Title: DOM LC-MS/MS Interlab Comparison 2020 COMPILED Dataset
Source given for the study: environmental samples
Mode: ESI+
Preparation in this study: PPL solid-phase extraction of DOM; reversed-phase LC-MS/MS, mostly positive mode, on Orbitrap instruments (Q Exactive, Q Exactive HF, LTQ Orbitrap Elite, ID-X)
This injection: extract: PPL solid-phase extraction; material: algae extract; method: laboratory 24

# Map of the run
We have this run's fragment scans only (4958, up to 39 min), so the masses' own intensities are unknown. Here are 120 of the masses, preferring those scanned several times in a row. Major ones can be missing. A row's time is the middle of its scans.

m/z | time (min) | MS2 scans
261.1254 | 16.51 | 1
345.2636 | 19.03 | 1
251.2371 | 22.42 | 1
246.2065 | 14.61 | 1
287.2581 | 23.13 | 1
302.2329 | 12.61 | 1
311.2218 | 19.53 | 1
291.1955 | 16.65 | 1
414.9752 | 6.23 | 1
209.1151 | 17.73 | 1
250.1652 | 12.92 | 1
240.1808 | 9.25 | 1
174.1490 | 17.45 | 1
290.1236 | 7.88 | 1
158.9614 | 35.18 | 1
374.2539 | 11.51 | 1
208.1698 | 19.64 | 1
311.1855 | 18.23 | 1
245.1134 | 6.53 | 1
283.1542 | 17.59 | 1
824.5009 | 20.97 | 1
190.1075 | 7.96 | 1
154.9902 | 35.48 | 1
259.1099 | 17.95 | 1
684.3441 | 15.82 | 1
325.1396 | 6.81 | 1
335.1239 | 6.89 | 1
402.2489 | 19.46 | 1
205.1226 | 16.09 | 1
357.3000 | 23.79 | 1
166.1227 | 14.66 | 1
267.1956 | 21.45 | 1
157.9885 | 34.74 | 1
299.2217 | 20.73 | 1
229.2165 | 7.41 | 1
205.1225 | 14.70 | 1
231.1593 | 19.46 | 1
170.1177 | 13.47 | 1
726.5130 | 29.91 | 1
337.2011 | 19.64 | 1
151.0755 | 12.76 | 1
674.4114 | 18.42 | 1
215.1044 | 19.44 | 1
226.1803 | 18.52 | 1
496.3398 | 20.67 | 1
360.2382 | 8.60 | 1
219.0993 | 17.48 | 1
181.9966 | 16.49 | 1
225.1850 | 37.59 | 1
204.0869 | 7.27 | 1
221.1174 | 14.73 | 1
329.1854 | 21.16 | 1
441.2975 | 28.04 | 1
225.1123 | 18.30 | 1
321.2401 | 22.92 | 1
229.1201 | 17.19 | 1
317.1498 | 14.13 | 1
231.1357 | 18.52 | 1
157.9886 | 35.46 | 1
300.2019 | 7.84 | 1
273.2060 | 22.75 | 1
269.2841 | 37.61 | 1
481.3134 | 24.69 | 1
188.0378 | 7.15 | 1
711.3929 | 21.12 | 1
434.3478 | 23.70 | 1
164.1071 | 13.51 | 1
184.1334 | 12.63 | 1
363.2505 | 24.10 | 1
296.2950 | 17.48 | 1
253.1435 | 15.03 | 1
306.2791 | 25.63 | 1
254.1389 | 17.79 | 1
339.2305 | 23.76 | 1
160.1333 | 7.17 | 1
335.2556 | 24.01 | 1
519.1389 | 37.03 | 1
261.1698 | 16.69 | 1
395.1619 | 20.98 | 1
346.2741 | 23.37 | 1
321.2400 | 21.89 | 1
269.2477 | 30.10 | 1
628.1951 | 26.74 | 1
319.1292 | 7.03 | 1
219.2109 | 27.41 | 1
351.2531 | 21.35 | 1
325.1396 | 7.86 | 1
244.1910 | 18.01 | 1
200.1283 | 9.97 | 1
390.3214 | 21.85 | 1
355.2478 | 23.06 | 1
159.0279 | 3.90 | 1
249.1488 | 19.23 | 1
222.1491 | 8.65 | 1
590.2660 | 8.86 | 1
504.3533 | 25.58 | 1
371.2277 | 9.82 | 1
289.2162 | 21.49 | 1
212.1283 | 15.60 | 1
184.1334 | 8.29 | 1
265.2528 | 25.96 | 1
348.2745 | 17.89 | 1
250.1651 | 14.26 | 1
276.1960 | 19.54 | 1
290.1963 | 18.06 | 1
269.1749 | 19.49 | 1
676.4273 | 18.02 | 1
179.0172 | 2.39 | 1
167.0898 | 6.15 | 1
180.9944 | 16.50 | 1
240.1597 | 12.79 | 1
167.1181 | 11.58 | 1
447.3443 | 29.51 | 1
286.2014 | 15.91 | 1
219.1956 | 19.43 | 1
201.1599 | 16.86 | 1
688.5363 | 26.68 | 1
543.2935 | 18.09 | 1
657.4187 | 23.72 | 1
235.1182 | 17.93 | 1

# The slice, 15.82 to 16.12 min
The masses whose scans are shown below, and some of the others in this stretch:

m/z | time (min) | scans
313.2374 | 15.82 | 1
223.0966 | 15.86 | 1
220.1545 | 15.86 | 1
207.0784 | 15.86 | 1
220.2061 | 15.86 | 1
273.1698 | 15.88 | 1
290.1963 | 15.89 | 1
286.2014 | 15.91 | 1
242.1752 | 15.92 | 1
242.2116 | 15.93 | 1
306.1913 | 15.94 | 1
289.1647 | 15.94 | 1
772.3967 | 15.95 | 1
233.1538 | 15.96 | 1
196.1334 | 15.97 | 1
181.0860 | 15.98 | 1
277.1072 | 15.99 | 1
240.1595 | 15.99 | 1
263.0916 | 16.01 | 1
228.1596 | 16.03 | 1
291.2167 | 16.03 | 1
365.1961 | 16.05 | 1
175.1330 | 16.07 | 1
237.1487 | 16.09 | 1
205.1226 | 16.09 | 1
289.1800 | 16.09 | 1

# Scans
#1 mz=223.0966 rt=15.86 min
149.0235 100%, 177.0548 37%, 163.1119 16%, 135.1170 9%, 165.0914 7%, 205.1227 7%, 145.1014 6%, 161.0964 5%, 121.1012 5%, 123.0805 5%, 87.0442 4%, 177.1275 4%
Tentatively Diethyl phthalate, CCOC(=O)c1ccccc1C(=O)OCC or a related isomer (C12H14O4, [M+H]+). (p = 0.60).
Annotated peaks: 87.0442 C4H7O2+ loss of C8H8O2; 123.0805 C8H11O+ loss of C4H4O3; 135.1170 C10H15+ loss of C2O4; 145.1014 C11H13+ loss of CH2O4; 149.0235 C8H5O3+ loss of C4H10O; 161.0964 C11H13O+ loss of CH2O3; 165.0914 C10H13O2+ loss of C2H2O2; 177.0548 C10H9O3+ loss of C2H6O
Chance of each structure for C12H14O4 [M+H]+: Diethyl phthalate, CCOC(=O)c1ccccc1C(=O)OCC, p=23%; other, p=77%

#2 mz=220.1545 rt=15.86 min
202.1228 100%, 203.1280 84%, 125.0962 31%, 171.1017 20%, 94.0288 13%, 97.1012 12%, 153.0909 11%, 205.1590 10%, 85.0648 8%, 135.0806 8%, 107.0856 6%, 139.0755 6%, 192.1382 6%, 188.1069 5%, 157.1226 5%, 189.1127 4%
Likely formula C10H18O4 ([M+NH4]+, ion C10H22NO4+). (p = 0.90).
Annotated peaks: 85.0648 C5H9O+ loss of C5H13NO3; 97.1012 C7H13+ loss of C3H9NO4; 107.0856 C8H11+; 125.0962 C8H13O+; 135.0806 C9H11O+; 139.0755 C8H11O2+; 153.0909 C9H13O2+; 157.1226 C9H17O2+ loss of CH5NO2; 171.1017 C9H15O3+; 189.1127 C9H17O4+ loss of CH5N; 203.1280 C10H19O4+ loss of NH3
Chance of each structure for C10H18O4 [M+NH4]+: COC(=O)CCCCCCCC(=O)O, p=9%; Sebacic acid, O=C(O)CCCCCCCCC(=O)O, p=6%; other, p=85%

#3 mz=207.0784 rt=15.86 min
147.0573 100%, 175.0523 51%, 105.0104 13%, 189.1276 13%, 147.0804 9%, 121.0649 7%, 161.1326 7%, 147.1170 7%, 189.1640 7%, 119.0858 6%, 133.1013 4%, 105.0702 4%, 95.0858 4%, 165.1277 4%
Likely formula C10H16O2 ([M+K]+, ion C10H16KO2+). Another ion of the same compound would help confirm this. (p = 0.90).
Annotated peaks: 95.0858 C7H11+ loss of C3H5KO2; 105.0104 C5H6K+ loss of C5H10O2; 105.0702 C8H9+; 119.0858 C9H11+; 121.0649 C8H9O+; 133.1013 C10H13+; 147.0573 C8H12K+ loss of C2H4O2; 175.0523 C9H12KO+ loss of CH4O

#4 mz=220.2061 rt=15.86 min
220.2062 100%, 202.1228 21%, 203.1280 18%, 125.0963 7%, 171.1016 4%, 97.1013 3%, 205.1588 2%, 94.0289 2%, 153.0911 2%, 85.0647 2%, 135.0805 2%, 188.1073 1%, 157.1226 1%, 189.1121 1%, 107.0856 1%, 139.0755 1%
Small ions: 97.1013 C7H13+.

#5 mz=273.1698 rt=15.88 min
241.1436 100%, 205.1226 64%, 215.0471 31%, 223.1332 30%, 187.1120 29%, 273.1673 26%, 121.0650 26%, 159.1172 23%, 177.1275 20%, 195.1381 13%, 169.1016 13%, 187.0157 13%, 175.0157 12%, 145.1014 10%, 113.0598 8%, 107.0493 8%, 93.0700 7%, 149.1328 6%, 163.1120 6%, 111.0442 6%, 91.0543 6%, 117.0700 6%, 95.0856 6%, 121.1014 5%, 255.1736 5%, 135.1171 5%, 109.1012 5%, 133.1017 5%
Likely formula C14H24O5 ([M+H]+, ion C14H25O5+). (p = 0.98).
Annotated peaks: 91.0543 C7H7+; 93.0700 C7H9+ loss of C7H16O5; 95.0856 C7H11+ loss of C7H14O5; 107.0493 C7H7O+; 109.1012 C8H13+ loss of C6H12O5; 111.0442 C6H7O2+ loss of C8H18O3; 113.0598 C6H9O2+ loss of C8H16O3; 117.0700 C9H9+; 121.0650 C8H9O+; 133.1017 C10H13+; 135.1171 C10H15+ loss of C4H10O5; 145.1014 C11H13+; 149.1328 C11H17+ loss of C3H8O5; 159.1172 C12H15+; 163.1120 C11H15O+; 169.1016 C13H13+; 177.1275 C12H17O+; 187.1120 C13H15O+; 195.1381 C12H19O2+ loss of C2H6O3; 205.1226 C13H17O2+; 223.1332 C13H19O3+; 241.1436 C13H21O4+ loss of CH4O; 273.1673 precursor

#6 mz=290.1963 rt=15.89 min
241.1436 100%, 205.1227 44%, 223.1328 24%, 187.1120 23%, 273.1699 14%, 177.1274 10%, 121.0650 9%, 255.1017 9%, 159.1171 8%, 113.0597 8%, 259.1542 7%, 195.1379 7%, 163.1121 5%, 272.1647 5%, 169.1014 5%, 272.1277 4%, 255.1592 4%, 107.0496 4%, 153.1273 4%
Elutes with scan 5, and the two masses fit one molecule, C14H24O5, as [M+H]+ there and [M+NH4]+ here. That would make the ion C14H28NO5+.
Annotated peaks: 107.0496 C7H7O+; 113.0597 C6H9O2+ loss of C8H19NO3; 121.0650 C8H9O+; 153.1273 C10H17O+ loss of C4H11NO4; 159.1171 C12H15+; 163.1121 C11H15O+; 177.1274 C12H17O+; 187.1120 C13H15O+; 195.1379 C12H19O2+; 205.1227 C13H17O2+; 223.1328 C13H19O3+; 241.1436 C13H21O4+; 255.1592 C14H23O4+ loss of H2O + NH3; 259.1542 C13H23O5+ loss of CH5N; 273.1699 C14H25O5+ loss of NH3

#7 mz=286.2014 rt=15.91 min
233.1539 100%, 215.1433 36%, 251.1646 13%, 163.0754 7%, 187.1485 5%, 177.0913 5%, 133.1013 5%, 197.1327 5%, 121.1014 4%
Likely formula C15H24O4 ([M+NH4]+, ion C15H28NO4+). (p = 0.97).
Annotated peaks: 133.1013 C10H13+; 187.1485 C14H19+; 197.1327 C15H17+; 215.1433 C15H19O+; 233.1539 C15H21O2+ loss of 2 H2O + NH3; 251.1646 C15H23O3+ loss of H2O + NH3

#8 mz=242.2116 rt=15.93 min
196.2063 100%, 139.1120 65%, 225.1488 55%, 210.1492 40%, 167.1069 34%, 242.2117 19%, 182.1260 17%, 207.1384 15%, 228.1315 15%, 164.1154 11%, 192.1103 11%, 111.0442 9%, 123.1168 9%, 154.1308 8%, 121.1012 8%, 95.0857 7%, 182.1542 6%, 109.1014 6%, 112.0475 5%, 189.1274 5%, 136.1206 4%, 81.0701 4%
Composition C14H28NO2+; not identified further.

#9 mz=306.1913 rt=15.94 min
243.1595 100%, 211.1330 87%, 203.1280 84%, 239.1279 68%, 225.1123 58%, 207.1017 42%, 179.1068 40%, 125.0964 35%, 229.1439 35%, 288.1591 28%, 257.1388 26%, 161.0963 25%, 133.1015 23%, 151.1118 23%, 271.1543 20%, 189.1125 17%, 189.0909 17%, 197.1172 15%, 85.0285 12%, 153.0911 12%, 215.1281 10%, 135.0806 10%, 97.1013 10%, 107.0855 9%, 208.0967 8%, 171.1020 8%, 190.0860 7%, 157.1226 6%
Likely formula C14H24O6 ([M+NH4]+, ion C14H28NO6+). (p = 0.98).
Annotated peaks: 85.0285 C4H5O2+; 97.1013 C7H13+; 107.0855 C8H11+; 125.0964 C8H13O+ loss of C6H15NO5; 133.1015 C10H13+; 135.0806 C9H11O+; 151.1118 C10H15O+; 153.0911 C9H13O2+; 157.1226 C9H17O2+ loss of C5H11NO4; 161.0963 C11H13O+; 171.1020 C9H15O3+ loss of C5H13NO3; 179.1068 C11H15O2+; 189.0909 C12H13O2+; 189.1125 C9H17O4+ loss of C5H11NO2; 190.0860 C11H12NO2+; 197.1172 C11H17O3+; 203.1280 C10H19O4+ loss of C4H9NO2; 207.1017 C12H15O3+; 208.0967 C11H14NO3+; 211.1330 C12H19O3+; 215.1281 C11H19O4+ loss of C3H9NO2; 225.1123 C12H17O4+; 229.1439 C12H21O4+ loss of C2H7NO2; 239.1279 C13H19O4+; 243.1595 C13H23O4+ loss of CH5NO2; 257.1388 C13H21O5+; 271.1543 C14H23O5+ loss of H2O + NH3

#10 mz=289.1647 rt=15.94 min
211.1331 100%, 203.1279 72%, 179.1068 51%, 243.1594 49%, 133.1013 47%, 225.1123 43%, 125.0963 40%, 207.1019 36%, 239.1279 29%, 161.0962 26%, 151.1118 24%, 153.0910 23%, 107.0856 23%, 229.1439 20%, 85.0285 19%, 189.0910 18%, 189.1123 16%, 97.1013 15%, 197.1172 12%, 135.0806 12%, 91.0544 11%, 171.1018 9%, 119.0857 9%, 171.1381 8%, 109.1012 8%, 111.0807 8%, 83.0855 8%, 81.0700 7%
Appears at about the same time as scan 9, and the two masses fit one molecule, C14H24O6, as [M+NH4]+ there and [M+H]+ here. That would make the ion C14H25O6+.
Annotated peaks: 81.0700 C6H9+; 83.0855 C6H11+; 85.0285 C4H5O2+; 91.0544 C7H7+; 97.1013 C7H13+ loss of C7H12O6; 107.0856 C8H11+ loss of C6H14O6; 109.1012 C8H13+ loss of C6H12O6; 111.0807 C7H11O+ loss of C7H14O5; 119.0857 C9H11+; 125.0963 C8H13O+ loss of C6H12O5; 133.1013 C10H13+; 135.0806 C9H11O+; 151.1118 C10H15O+ loss of C4H10O5; 153.0910 C9H13O2+ loss of C5H12O4; 161.0962 C11H13O+; 171.1018 C9H15O3+ loss of C5H10O3; 171.1381 C10H19O2+ loss of C4H6O4; 179.1068 C11H15O2+; 189.0910 C12H13O2+; 189.1123 C9H17O4+ loss of C5H8O2; 197.1172 C11H17O3+ loss of C3H8O3; 203.1279 C10H19O4+ loss of C4H6O2; 207.1019 C12H15O3+; 211.1331 C12H19O3+ loss of C2H6O3; 225.1123 C12H17O4+; 229.1439 C12H21O4+ loss of C2H4O2; 239.1279 C13H19O4+; 243.1594 C13H23O4+ loss of CH2O2

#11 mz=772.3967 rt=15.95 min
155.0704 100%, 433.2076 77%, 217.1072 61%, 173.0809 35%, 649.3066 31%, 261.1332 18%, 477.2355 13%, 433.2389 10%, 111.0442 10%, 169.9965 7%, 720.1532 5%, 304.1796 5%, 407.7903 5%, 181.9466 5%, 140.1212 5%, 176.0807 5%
Likely formula C34H58O18 ([M+NH4]+, ion C34H62NO18+). (p = 0.88).
Annotated peaks: 111.0442 C6H7O2+; 155.0704 C8H11O3+; 173.0809 C8H13O4+; 217.1072 C10H17O5+; 261.1332 C12H21O6+; 433.2076 C20H33O10+

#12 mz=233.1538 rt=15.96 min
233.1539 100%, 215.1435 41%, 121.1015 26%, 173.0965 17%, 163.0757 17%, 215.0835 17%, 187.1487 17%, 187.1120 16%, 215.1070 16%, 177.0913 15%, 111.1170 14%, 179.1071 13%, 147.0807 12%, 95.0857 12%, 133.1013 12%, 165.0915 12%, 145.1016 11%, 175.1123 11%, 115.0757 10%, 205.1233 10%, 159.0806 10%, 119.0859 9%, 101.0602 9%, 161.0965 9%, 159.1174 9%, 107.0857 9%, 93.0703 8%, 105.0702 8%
Composition C15H21O2+; not identified further. (p = 1.00).
Annotated peaks: 93.0703 C7H9+ loss of C8H12O2; 95.0857 C7H11+ loss of C8H10O2; 101.0602 C5H9O2+ loss of C10H12; 105.0702 C8H9+ loss of C7H12O2; 107.0857 C8H11+ loss of C7H10O2; 111.1170 C8H15+ loss of C7H6O2; 115.0757 C6H11O2+ loss of C9H10; 119.0859 C9H11+ loss of C6H10O2; 133.1013 C10H13+ loss of C5H8O2; 145.1016 C11H13+ loss of C4H8O2; 147.0807 C10H11O+ loss of C5H10O; 159.0806 C11H11O+ loss of C4H10O; 159.1174 C12H15+ loss of C3H6O2; 161.0965 C11H13O+ loss of C4H8O; 163.0757 C10H11O2+ loss of C5H10; 165.0915 C10H13O2+ loss of C5H8; 173.0965 C12H13O+ loss of C3H8O; 175.1123 C12H15O+ loss of C3H6O; 177.0913 C11H13O2+ loss of C4H8; 179.1071 C11H15O2+ loss of C4H6; 187.1120 C13H15O+ loss of C2H6O; 187.1487 C14H19+ loss of CH2O2; 205.1233 C13H17O2+ loss of C2H4; 215.1435 C15H19O+ loss of H2O; 233.1539 precursor

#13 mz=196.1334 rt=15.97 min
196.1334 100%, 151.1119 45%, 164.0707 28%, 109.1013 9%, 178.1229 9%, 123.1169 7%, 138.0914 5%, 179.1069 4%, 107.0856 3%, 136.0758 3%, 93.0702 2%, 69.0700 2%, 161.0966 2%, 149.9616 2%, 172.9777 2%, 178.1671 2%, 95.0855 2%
Composition C11H18NO2+; not identified further. (p = 0.99).
Annotated peaks: 69.0700 C5H9+ loss of C6H9NO2; 93.0702 C7H9+ loss of C4H9NO2; 95.0855 C7H11+ loss of C4H7NO2; 107.0856 C8H11+ loss of C3H7NO2; 109.1013 C8H13+ loss of C3H5NO2; 123.1169 C9H15+ loss of C2H3NO2; 136.0758 C8H10NO+ loss of C3H8O; 138.0914 C8H12NO+ loss of C3H6O; 151.1119 C10H15O+ loss of CH3NO; 161.0966 C11H13O+ loss of H2O + NH3; 178.1229 C11H16NO+ loss of H2O; 179.1069 C11H15O2+ loss of NH3; 196.1334 precursor

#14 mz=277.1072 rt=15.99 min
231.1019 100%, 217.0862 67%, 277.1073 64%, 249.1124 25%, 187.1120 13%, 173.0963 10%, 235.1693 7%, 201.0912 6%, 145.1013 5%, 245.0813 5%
Composition C15H17O5+; not identified further. (p = 1.00).
Annotated peaks: 145.1013 C11H13+ loss of C4H4O5; 173.0963 C12H13O+ loss of C3H4O4; 187.1120 C13H15O+ loss of C2H2O4; 201.0912 C13H13O2+ loss of C2H4O3; 217.0862 C13H13O3+ loss of C2H4O2; 231.1019 C14H15O3+ loss of CH2O2; 245.0813 C14H13O4+ loss of CH4O; 249.1124 C14H17O4+ loss of CO; 277.1073 precursor

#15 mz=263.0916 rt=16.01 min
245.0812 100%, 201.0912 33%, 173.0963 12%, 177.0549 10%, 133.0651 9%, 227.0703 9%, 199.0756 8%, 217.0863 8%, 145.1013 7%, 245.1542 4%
Likely formula C14H14O5 ([M+H]+, ion C14H15O5+). (p = 0.83).
Annotated peaks: 133.0651 C9H9O+ loss of C5H6O4; 145.1013 C11H13+ loss of C3H2O5; 173.0963 C12H13O+ loss of C2H2O4; 177.0549 C10H9O3+ loss of C4H6O2; 199.0756 C13H11O2+ loss of CH2O2 + H2O; 201.0912 C13H13O2+ loss of CH2O3; 217.0863 C13H13O3+ loss of CH2O2; 227.0703 C14H11O3+ loss of 2 H2O; 245.0812 C14H13O4+ loss of H2O

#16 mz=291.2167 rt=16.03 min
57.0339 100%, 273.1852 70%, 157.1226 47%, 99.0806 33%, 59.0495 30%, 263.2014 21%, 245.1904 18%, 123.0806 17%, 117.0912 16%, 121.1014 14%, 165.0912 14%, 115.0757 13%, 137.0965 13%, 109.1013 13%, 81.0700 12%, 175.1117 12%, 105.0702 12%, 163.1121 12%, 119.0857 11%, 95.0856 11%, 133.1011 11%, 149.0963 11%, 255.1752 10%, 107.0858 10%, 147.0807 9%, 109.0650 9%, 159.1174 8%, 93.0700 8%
Tentative composition C15H31O5+. (p = 0.50).
Annotated peaks: 57.0339 C3H5O+; 59.0495 C3H7O+; 81.0700 C6H9+; 93.0700 C7H9+; 95.0856 C7H11+; 99.0806 C6H11O+ loss of C9H20O4; 105.0702 C8H9+; 107.0858 C8H11+; 109.0650 C7H9O+; 109.1013 C8H13+; 115.0757 C6H11O2+ loss of C9H20O3; 117.0912 C6H13O2+ loss of C9H18O3; 119.0857 C9H11+; 123.0806 C8H11O+; 133.1011 C10H13+; 137.0965 C9H13O+; 147.0807 C10H11O+; 149.0963 C10H13O+; 157.1226 C9H17O2+ loss of C6H14O3; 159.1174 C12H15+; 175.1117 C12H15O+
Chance of each structure for C15H30O5 [M+H]+: C=CCOCC(C)OCC(C)OCC(C)OCC(C)O, p=30%; 2-[2-[2-(2-prop-2-enoxypropoxy)propoxy]propoxy]propan-1-ol, C=CCOC(C)COC(C)COC(C)COC(C)CO, p=9%; other, p=61%

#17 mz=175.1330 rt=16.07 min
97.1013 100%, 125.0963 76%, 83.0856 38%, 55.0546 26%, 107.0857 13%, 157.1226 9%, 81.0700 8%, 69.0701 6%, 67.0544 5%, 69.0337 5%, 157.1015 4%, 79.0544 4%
Likely formula C9H18O3 ([M+H]+, ion C9H19O3+). (p = 0.98).
Annotated peaks: 55.0546 C4H7+ loss of C5H12O3; 67.0544 C5H7+; 69.0337 C4H5O+; 69.0701 C5H9+ loss of C4H10O3; 79.0544 C6H7+; 81.0700 C6H9+; 83.0856 C6H11+ loss of C3H8O3; 97.1013 C7H13+ loss of C2H6O3; 107.0857 C8H11+; 125.0963 C8H13O+; 157.1226 C9H17O2+ loss of H2O
Chance of each structure for C9H18O3 [M+H]+: Methyl 8-hydroxyoctanoate, COC(=O)CCCCCCCO, p=25%; CCCCCC(O)CC(=O)OC, p=3%; other, p=72%

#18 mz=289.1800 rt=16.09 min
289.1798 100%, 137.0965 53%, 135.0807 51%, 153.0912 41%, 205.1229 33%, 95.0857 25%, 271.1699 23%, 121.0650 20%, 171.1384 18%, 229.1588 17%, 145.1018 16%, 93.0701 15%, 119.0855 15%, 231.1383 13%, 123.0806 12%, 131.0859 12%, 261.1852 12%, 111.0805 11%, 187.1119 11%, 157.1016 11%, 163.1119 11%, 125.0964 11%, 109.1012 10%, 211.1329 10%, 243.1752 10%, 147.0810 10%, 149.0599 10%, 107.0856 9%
Composition C18H25O3+; not identified further. (p = 1.00).
Annotated peaks: 93.0701 C7H9+ loss of C11H16O3; 95.0857 C7H11+ loss of C11H14O3; 107.0856 C8H11+ loss of C10H14O3; 109.1012 C8H13+ loss of C10H12O3; 111.0805 C7H11O+ loss of C11H14O2; 119.0855 C9H11+ loss of C9H14O3; 121.0650 C8H9O+ loss of C10H16O2; 123.0806 C8H11O+ loss of C10H14O2; 125.0964 C8H13O+ loss of C10H12O2; 131.0859 C10H11+ loss of C8H14O3; 135.0807 C9H11O+ loss of C9H14O2; 137.0965 C9H13O+ loss of C9H12O2; 145.1018 C11H13+ loss of C7H12O3; 147.0810 C10H11O+ loss of C8H14O2; 149.0599 C9H9O2+ loss of C9H16O; 153.0912 C9H13O2+ loss of C9H12O; 157.1016 C12H13+ loss of C6H12O3; 163.1119 C11H15O+ loss of C7H10O2; 171.1384 C10H19O2+ loss of C8H6O; 187.1119 C13H15O+ loss of C5H10O2; 205.1229 C13H17O2+ loss of C5H8O; 211.1329 C12H19O3+ loss of C6H6; 229.1588 C16H21O+ loss of C2H4O2; 231.1383 C15H19O2+ loss of C3H6O; 243.1752 C17H23O+ loss of CH2O2; 261.1852 C17H25O2+ loss of CO; 271.1699 C18H23O2+ loss of H2O; 289.1798 precursor

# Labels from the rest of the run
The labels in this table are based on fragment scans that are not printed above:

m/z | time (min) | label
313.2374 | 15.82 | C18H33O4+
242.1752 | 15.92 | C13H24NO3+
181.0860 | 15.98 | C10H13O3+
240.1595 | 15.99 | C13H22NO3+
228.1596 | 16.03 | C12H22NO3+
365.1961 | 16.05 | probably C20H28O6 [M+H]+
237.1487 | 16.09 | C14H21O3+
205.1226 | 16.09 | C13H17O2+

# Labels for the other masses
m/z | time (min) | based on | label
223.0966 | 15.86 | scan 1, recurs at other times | tentatively Diethyl phthalate or an isomer, C12H14O4 [M+H]+, usually a lab contaminant (perhaps background, or a peak's tail)
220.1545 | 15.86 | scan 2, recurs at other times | probably C10H18O4 [M+NH4]+ (perhaps background, or a peak's tail)
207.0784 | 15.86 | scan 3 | probably C10H16O2 [M+K]+
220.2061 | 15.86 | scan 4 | unassigned
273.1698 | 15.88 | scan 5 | probably C14H24O5 [M+H]+
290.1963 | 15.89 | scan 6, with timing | probably [M+NH4]+ of the molecule that gives 273.1698 (C14H24O5)
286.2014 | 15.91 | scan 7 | probably C15H24O4 [M+NH4]+
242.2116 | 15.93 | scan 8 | probably C14H28NO2+
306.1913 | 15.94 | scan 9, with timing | probably [M+NH4]+ of the molecule that gives 289.1647 (C14H24O6)
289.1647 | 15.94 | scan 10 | probably C14H24O6 [M+H]+
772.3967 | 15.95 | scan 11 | probably C34H58O18 [M+NH4]+
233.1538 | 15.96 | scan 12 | C15H21O2+
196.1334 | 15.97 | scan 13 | C11H18NO2+
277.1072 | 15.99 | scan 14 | C15H17O5+
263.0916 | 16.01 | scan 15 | probably C14H14O5 [M+H]+
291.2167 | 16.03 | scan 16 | tentatively C15H31O5+
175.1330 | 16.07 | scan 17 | probably C9H18O3 [M+H]+
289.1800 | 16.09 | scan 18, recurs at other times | C18H25O3+ (perhaps background, or a peak's tail)

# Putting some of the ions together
- At 15.88 min, 2 masses probably come from one molecule, C14H24O5: 273.1698 [M+H]+ and 290.1963 [M+NH4]+.
- At 15.94 min, 2 masses probably come from one molecule, C14H24O6: 289.1647 [M+H]+ and 306.1913 [M+NH4]+.